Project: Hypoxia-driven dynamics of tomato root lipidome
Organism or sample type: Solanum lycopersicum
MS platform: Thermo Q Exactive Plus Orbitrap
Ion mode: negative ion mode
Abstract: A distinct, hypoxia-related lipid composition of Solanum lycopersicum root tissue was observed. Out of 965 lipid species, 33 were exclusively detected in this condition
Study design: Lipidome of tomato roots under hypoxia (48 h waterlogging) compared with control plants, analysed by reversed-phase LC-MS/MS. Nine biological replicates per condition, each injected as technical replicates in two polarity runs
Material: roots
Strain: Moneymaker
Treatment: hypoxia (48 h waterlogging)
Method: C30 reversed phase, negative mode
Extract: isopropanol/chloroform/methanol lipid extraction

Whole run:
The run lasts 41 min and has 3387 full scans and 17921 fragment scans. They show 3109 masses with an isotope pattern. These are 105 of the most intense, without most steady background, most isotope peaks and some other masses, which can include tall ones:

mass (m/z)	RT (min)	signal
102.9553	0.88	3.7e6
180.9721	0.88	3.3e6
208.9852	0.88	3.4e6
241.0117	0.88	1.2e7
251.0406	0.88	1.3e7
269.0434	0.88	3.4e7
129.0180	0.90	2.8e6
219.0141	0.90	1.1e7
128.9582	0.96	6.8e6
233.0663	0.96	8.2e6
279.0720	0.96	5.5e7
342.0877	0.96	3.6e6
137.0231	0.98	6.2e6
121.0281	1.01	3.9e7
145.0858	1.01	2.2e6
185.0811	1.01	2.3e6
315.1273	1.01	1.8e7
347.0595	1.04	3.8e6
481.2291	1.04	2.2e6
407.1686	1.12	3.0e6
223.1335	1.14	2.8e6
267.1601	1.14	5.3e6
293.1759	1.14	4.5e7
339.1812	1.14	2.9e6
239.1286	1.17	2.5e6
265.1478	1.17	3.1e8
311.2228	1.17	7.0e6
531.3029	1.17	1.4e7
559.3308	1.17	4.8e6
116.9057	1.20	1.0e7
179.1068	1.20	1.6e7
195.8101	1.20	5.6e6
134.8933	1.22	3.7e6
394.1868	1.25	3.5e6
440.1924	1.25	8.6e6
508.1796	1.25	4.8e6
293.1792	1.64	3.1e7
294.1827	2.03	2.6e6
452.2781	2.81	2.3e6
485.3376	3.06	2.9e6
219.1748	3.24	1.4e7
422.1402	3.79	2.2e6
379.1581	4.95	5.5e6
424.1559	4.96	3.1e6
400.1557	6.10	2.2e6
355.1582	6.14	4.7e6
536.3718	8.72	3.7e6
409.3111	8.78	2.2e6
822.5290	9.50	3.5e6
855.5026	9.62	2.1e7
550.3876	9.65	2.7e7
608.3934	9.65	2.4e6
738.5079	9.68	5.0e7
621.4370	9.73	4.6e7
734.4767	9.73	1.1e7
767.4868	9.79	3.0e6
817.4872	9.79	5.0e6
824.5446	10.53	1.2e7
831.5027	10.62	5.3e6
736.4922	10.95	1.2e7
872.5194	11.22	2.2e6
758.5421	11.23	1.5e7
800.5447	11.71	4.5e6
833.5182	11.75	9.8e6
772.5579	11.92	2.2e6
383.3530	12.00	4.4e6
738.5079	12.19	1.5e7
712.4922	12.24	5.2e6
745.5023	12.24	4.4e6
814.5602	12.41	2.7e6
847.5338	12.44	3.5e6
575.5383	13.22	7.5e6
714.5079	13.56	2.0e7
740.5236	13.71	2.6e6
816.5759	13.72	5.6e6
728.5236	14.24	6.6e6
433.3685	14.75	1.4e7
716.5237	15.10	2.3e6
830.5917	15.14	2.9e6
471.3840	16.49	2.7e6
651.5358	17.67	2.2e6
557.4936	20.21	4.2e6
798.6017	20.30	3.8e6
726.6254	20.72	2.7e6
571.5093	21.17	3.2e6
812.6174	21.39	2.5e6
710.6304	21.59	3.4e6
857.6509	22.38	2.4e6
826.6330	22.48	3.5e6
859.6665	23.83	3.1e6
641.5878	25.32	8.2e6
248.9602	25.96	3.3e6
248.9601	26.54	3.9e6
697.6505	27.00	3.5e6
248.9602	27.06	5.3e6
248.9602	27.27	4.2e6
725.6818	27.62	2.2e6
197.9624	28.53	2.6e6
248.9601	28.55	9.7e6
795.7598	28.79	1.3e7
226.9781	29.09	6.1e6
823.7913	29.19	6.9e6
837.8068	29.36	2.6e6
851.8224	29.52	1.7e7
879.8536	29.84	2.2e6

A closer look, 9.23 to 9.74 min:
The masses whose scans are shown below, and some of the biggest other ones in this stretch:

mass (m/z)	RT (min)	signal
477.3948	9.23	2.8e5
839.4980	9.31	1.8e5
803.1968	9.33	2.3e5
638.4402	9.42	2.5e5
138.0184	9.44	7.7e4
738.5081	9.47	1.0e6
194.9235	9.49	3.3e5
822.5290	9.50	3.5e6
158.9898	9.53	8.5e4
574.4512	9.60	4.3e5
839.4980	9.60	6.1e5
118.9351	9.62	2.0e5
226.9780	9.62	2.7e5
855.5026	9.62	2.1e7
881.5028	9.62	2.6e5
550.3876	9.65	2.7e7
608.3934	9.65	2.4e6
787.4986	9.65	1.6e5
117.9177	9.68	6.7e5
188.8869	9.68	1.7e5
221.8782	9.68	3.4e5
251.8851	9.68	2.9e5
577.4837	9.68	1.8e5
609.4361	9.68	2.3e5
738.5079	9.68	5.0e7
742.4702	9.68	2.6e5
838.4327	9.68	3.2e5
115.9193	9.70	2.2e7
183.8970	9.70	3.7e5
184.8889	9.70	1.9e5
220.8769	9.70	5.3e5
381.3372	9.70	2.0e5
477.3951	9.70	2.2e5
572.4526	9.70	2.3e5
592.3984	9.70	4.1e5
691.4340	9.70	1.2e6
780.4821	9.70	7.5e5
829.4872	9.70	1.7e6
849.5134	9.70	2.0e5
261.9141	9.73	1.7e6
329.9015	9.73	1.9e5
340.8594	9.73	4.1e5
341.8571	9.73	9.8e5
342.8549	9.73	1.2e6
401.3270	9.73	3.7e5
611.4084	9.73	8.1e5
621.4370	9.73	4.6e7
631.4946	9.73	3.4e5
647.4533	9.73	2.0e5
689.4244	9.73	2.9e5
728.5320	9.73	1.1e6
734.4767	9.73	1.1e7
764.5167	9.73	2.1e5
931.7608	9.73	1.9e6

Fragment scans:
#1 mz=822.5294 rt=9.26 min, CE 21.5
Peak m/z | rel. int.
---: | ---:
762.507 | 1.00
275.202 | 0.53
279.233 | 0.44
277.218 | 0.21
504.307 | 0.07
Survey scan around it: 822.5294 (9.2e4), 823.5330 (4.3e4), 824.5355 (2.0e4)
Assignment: [M+HCOO]- of PC 36:6, C44H76NO8P (rule-based lipid annotation).
Peak formulas, by exact mass: 275.202 C18H27O2-; 277.218 C18H29O2-; 279.233 C18H31O2-; 762.507 C43H73NO8P-

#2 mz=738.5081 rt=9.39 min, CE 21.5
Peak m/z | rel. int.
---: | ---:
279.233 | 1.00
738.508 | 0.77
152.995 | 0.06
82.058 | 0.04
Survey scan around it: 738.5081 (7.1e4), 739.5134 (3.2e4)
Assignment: Ion C41H73NO8P-, likely [M-H]- of C41H74NO8P; structure open. Class: Glycerophospholipids.
Peak formulas, by exact mass: 279.233 C18H31O2-; 738.508 precursor

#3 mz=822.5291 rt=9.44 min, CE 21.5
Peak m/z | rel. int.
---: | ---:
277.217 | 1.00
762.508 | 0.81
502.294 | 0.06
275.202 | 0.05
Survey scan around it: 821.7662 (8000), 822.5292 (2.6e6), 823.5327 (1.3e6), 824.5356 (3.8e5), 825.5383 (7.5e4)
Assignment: Level 3: PC 18:3_18:3 | C44H76NO8P | [M+HCOO]-.
Peak formulas, by exact mass: 275.202 C18H27O2-; 277.217 C18H29O2-; 502.294 C25H45NO7P-; 762.508 C43H73NO8P-

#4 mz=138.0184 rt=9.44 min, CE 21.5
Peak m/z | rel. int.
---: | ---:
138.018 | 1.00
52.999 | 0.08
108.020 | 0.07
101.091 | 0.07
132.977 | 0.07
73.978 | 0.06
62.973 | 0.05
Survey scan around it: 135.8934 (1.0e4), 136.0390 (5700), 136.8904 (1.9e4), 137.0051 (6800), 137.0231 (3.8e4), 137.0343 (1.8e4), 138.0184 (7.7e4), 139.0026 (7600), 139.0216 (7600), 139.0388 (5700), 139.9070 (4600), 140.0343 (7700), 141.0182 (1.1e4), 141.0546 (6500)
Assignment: Reads as inorganic or metal-containing ion. This scan alone may not settle the call.

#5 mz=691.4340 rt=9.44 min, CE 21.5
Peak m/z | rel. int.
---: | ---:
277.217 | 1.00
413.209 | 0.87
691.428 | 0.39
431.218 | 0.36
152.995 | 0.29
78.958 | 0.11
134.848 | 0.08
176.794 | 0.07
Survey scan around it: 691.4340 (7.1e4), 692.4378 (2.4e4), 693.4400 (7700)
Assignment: [M-H]- of PA 18:3_18:3, C39H65O8P (rule-based lipid annotation). Chain lengths come from the fragments; sn-positions and double-bond positions are open.
Peak formulas, by exact mass: 277.217 C18H29O2-; 413.209 C21H34O6P-; 691.428 precursor

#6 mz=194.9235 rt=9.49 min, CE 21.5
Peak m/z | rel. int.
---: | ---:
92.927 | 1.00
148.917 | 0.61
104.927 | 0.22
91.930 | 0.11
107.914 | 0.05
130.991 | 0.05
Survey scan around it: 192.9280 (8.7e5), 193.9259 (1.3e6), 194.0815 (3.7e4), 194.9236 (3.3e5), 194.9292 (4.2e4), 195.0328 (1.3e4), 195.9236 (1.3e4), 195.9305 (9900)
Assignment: Reads as inorganic or metal-containing ion.

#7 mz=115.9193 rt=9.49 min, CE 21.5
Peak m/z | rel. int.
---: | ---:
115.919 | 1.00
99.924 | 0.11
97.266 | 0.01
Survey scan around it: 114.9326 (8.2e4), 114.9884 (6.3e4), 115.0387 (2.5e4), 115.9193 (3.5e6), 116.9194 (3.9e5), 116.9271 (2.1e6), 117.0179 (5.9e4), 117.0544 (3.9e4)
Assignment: Reads as inorganic or metal-containing ion. This scan alone may not settle the call.

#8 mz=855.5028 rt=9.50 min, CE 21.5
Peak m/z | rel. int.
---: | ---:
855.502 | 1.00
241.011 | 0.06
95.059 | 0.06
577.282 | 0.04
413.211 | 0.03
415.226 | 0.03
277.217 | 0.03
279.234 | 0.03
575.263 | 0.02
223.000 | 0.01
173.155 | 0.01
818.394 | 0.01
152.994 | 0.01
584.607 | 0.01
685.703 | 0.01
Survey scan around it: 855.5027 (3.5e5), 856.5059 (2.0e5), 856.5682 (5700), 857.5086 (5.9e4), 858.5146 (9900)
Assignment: PI 18:2_18:3, C45H77O13P, [M-H]-; phosphatidylinositol by its class-specific fragments.
Peak formulas, by exact mass: 173.155 C10H21O2-; 223.000 C6H8O7P-; 241.011 C6H10O8P-; 277.217 C18H29O2-; 279.234 C18H31O2-; 413.211 C28H29O3-; 415.226 C21H36O6P-; 575.263 C27H44O11P-; 855.502 precursor

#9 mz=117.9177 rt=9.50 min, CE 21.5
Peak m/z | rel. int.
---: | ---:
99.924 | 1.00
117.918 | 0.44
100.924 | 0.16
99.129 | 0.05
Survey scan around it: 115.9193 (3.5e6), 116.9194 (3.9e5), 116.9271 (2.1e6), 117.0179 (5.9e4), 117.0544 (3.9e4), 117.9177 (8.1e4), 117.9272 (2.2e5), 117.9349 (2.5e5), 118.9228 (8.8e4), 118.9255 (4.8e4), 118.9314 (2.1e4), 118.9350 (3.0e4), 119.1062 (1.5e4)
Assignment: Reads as inorganic or metal-containing ion. The spectrum may be mixed.

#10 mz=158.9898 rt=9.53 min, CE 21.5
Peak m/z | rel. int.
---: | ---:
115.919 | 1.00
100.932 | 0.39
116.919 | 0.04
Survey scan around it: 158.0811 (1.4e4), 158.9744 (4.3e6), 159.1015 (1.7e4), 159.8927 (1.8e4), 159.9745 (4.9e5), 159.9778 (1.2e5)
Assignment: Reads as inorganic or metal-containing ion. The spectrum may be mixed.

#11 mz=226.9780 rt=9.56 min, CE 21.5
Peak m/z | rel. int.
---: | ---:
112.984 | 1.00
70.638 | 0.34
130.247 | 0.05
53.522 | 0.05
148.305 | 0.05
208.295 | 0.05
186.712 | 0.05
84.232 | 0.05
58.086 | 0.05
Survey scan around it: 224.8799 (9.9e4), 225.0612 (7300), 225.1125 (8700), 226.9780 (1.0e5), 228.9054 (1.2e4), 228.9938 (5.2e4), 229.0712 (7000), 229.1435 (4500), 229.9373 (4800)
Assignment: Reads as inorganic or metal-containing ion. This scan alone may not settle the call.

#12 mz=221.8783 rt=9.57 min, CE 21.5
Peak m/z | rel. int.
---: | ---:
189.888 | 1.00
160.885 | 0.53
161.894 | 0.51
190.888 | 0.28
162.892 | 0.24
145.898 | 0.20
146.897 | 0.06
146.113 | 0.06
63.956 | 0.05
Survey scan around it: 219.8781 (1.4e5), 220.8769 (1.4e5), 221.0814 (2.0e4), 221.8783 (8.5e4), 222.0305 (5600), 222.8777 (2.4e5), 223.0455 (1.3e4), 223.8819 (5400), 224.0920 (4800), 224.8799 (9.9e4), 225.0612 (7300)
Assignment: Reads as inorganic or metal-containing ion.

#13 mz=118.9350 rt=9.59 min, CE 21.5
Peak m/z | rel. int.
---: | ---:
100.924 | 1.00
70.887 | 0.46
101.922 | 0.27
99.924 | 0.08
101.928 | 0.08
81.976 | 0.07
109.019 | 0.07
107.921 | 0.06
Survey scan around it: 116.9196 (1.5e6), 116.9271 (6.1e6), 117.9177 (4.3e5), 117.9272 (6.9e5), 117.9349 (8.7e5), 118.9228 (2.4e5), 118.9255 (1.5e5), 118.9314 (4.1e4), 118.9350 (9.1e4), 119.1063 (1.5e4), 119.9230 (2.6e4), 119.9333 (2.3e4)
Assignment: Reads as inorganic or metal-containing ion. This scan alone may not settle the call. The spectrum may be mixed.

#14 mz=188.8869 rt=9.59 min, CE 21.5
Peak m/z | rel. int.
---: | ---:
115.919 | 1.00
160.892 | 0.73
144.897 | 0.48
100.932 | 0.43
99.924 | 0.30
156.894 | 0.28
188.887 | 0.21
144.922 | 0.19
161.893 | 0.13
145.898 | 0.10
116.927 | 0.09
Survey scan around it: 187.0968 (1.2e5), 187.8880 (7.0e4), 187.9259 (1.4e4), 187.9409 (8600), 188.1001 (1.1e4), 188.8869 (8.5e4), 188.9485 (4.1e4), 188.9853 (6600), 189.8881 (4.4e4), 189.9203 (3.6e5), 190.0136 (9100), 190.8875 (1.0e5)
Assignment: Reads as inorganic or metal-containing ion.

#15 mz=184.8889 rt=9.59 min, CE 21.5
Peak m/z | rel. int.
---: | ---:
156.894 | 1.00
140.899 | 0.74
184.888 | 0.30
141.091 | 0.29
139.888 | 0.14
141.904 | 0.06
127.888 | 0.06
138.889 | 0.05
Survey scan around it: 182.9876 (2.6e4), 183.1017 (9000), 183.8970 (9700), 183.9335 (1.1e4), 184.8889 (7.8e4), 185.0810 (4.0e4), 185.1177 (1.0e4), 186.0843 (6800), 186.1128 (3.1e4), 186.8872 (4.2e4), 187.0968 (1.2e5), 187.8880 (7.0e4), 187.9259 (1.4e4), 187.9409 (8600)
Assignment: Precursor loses CO to 156.894, CO2 to 140.899. No formula scored well. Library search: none.

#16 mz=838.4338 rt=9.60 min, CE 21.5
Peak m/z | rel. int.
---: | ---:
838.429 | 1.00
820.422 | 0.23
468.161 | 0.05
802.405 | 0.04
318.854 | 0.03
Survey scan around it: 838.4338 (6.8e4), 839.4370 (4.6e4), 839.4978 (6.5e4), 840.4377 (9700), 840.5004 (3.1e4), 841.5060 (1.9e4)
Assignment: Reads as salt cluster ion (H5O3Cl13Na11K2-).

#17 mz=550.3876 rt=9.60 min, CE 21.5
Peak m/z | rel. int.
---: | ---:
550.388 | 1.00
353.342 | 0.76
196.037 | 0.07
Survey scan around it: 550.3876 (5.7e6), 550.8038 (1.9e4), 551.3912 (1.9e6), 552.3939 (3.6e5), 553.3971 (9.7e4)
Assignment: Level 3: LPE 23:0 | C28H58NO7P | [M-H]-.
Peak formulas, by exact mass: 196.037 C5H11NO5P-; 353.342 C23H45O2-; 550.388 precursor

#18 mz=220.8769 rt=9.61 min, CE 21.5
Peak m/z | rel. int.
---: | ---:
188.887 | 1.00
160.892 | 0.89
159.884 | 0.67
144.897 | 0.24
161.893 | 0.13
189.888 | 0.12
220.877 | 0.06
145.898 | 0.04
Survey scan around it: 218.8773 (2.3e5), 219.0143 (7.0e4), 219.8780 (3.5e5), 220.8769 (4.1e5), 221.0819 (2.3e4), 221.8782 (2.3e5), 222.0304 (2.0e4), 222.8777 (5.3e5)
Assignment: Reads as inorganic or metal-containing ion.

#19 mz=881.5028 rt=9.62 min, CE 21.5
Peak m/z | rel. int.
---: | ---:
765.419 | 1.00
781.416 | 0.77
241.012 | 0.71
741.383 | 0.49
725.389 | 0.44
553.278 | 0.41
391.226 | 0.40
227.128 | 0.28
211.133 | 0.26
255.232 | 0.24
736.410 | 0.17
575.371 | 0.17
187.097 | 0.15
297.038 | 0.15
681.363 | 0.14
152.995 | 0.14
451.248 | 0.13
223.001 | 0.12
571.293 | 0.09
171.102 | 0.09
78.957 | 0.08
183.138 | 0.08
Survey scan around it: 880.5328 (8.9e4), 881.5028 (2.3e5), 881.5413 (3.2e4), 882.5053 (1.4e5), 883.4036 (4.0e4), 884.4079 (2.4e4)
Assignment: No formula scored well. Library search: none.

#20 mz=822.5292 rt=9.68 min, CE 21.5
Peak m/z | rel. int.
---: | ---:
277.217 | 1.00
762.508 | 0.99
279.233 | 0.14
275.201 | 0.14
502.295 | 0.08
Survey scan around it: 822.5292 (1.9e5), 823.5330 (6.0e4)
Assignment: The fragments point to phosphatidylcholine: PC 18:3_18:3, C44H76NO8P, [M+HCOO]-.
Peak formulas, by exact mass: 275.201 C18H27O2-; 277.217 C18H29O2-; 279.233 C18H31O2-; 502.295 C25H45NO7P-; 762.508 C43H73NO8P-

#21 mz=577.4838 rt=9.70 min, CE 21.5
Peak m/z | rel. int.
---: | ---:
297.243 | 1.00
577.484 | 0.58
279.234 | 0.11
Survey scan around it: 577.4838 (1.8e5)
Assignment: Ion C36H65O5-, likely [M-H]- of C36H66O5; structure open.
Ranked candidates for C36H66O5 [M-H]-: CCCCCCC(O)CC=CCCCCCCCC(=O)OC(CC=CCCCCCCCC(=O)O)CCCCCC, p=0.14; CCCCCCC(O)CC=CCCCCCCCC(=O)OC(=O)CCCCCCCC=CCC(O)CCCCCC, p=0.06; 13-[(Z)-13-hydroxyoctadec-9-enoyl]oxyoctadec-9-enoic acid, CCCCCC(O)CCC=CCCCCCCCC(=O)OC(CCC=CCCCCCCCC(=O)O)CCCCC, p=0.06; CCCCCCC(CC=CCCCCCCCC(=O)O)OC(CC=CCCCCCCCC(=O)O)CCCCCC, p=0.05; 12-[(12R)-12-hydroxyoctadec-9-enoyl]oxyoctadec-2-enoic acid, CCCCCCC(O)CC=CCCCCCCCC(=O)OC(CCCCCC)CCCCCCCCC=CC(=O)O, p=0.04; not listed, p=0.65
Peak formulas, by exact mass: 279.234 C18H31O2-; 297.243 C18H33O3-; 577.484 precursor

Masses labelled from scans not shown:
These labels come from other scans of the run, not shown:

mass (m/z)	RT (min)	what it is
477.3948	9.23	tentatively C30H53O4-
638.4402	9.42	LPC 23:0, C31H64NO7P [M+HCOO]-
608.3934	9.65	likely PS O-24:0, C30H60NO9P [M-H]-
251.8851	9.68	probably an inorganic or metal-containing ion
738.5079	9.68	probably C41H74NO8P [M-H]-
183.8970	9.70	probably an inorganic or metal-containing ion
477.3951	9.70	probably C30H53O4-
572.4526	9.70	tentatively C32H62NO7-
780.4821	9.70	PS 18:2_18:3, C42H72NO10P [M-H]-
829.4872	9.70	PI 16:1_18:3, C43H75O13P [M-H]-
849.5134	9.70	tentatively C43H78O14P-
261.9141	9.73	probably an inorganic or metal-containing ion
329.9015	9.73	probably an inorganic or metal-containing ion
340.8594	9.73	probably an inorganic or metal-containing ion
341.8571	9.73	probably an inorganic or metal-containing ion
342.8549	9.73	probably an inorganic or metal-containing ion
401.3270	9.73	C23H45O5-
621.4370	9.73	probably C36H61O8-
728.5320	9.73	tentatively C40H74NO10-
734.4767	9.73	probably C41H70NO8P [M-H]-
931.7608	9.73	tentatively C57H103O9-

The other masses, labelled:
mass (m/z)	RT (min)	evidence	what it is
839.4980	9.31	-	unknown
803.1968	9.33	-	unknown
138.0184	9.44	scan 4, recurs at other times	probably an inorganic or metal-containing ion (perhaps background, or a peak's tail)
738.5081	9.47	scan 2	probably C41H74NO8P [M-H]-
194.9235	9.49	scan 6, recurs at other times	probably an inorganic or metal-containing ion (perhaps background, or a peak's tail)
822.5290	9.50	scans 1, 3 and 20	PC 36:6, C44H76NO8P [M+HCOO]-
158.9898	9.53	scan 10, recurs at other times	probably an inorganic or metal-containing ion (perhaps background, or a peak's tail)
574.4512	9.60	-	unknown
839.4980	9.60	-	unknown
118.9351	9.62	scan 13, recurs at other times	probably an inorganic or metal-containing ion (perhaps background, or a peak's tail)
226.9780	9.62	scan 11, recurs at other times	probably an inorganic or metal-containing ion (perhaps background, or a peak's tail)
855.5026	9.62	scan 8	PI 18:2_18:3, C45H77O13P [M-H]-
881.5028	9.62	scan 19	unknown
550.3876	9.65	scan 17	LPE 23:0, C28H58NO7P [M-H]-
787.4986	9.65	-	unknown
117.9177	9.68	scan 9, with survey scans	probably an isotope peak of 115.9193
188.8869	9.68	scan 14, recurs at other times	probably an inorganic or metal-containing ion (perhaps background, or a peak's tail)
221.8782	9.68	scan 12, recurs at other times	probably an inorganic or metal-containing ion (perhaps background, or a peak's tail)
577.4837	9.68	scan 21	probably C36H66O5 [M-H]-
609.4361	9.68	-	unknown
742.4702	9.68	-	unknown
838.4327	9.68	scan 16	probably a salt cluster ion
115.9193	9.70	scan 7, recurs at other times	probably an inorganic or metal-containing ion (perhaps background, or a peak's tail)
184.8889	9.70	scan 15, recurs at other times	unknown (perhaps background, or a peak's tail)
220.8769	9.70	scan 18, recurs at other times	probably an inorganic or metal-containing ion (perhaps background, or a peak's tail)
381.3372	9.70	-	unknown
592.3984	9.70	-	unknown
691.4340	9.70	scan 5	PA 18:3_18:3, C39H65O8P [M-H]-
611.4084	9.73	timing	probably [M+Cl]- of the molecule that gives 621.4370 (C35H60O6)
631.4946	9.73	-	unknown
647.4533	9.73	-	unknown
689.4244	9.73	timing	probably [M+HCOO+HCOONa]- of the molecule that gives 621.4370 (C35H60O6)
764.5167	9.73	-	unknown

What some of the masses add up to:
- At 9.73 min, 3 masses probably come from one molecule, C35H60O6: 621.4370 [M+HCOO]-, 611.4084 [M+Cl]- and 689.4244 [M+HCOO+HCOONa]-.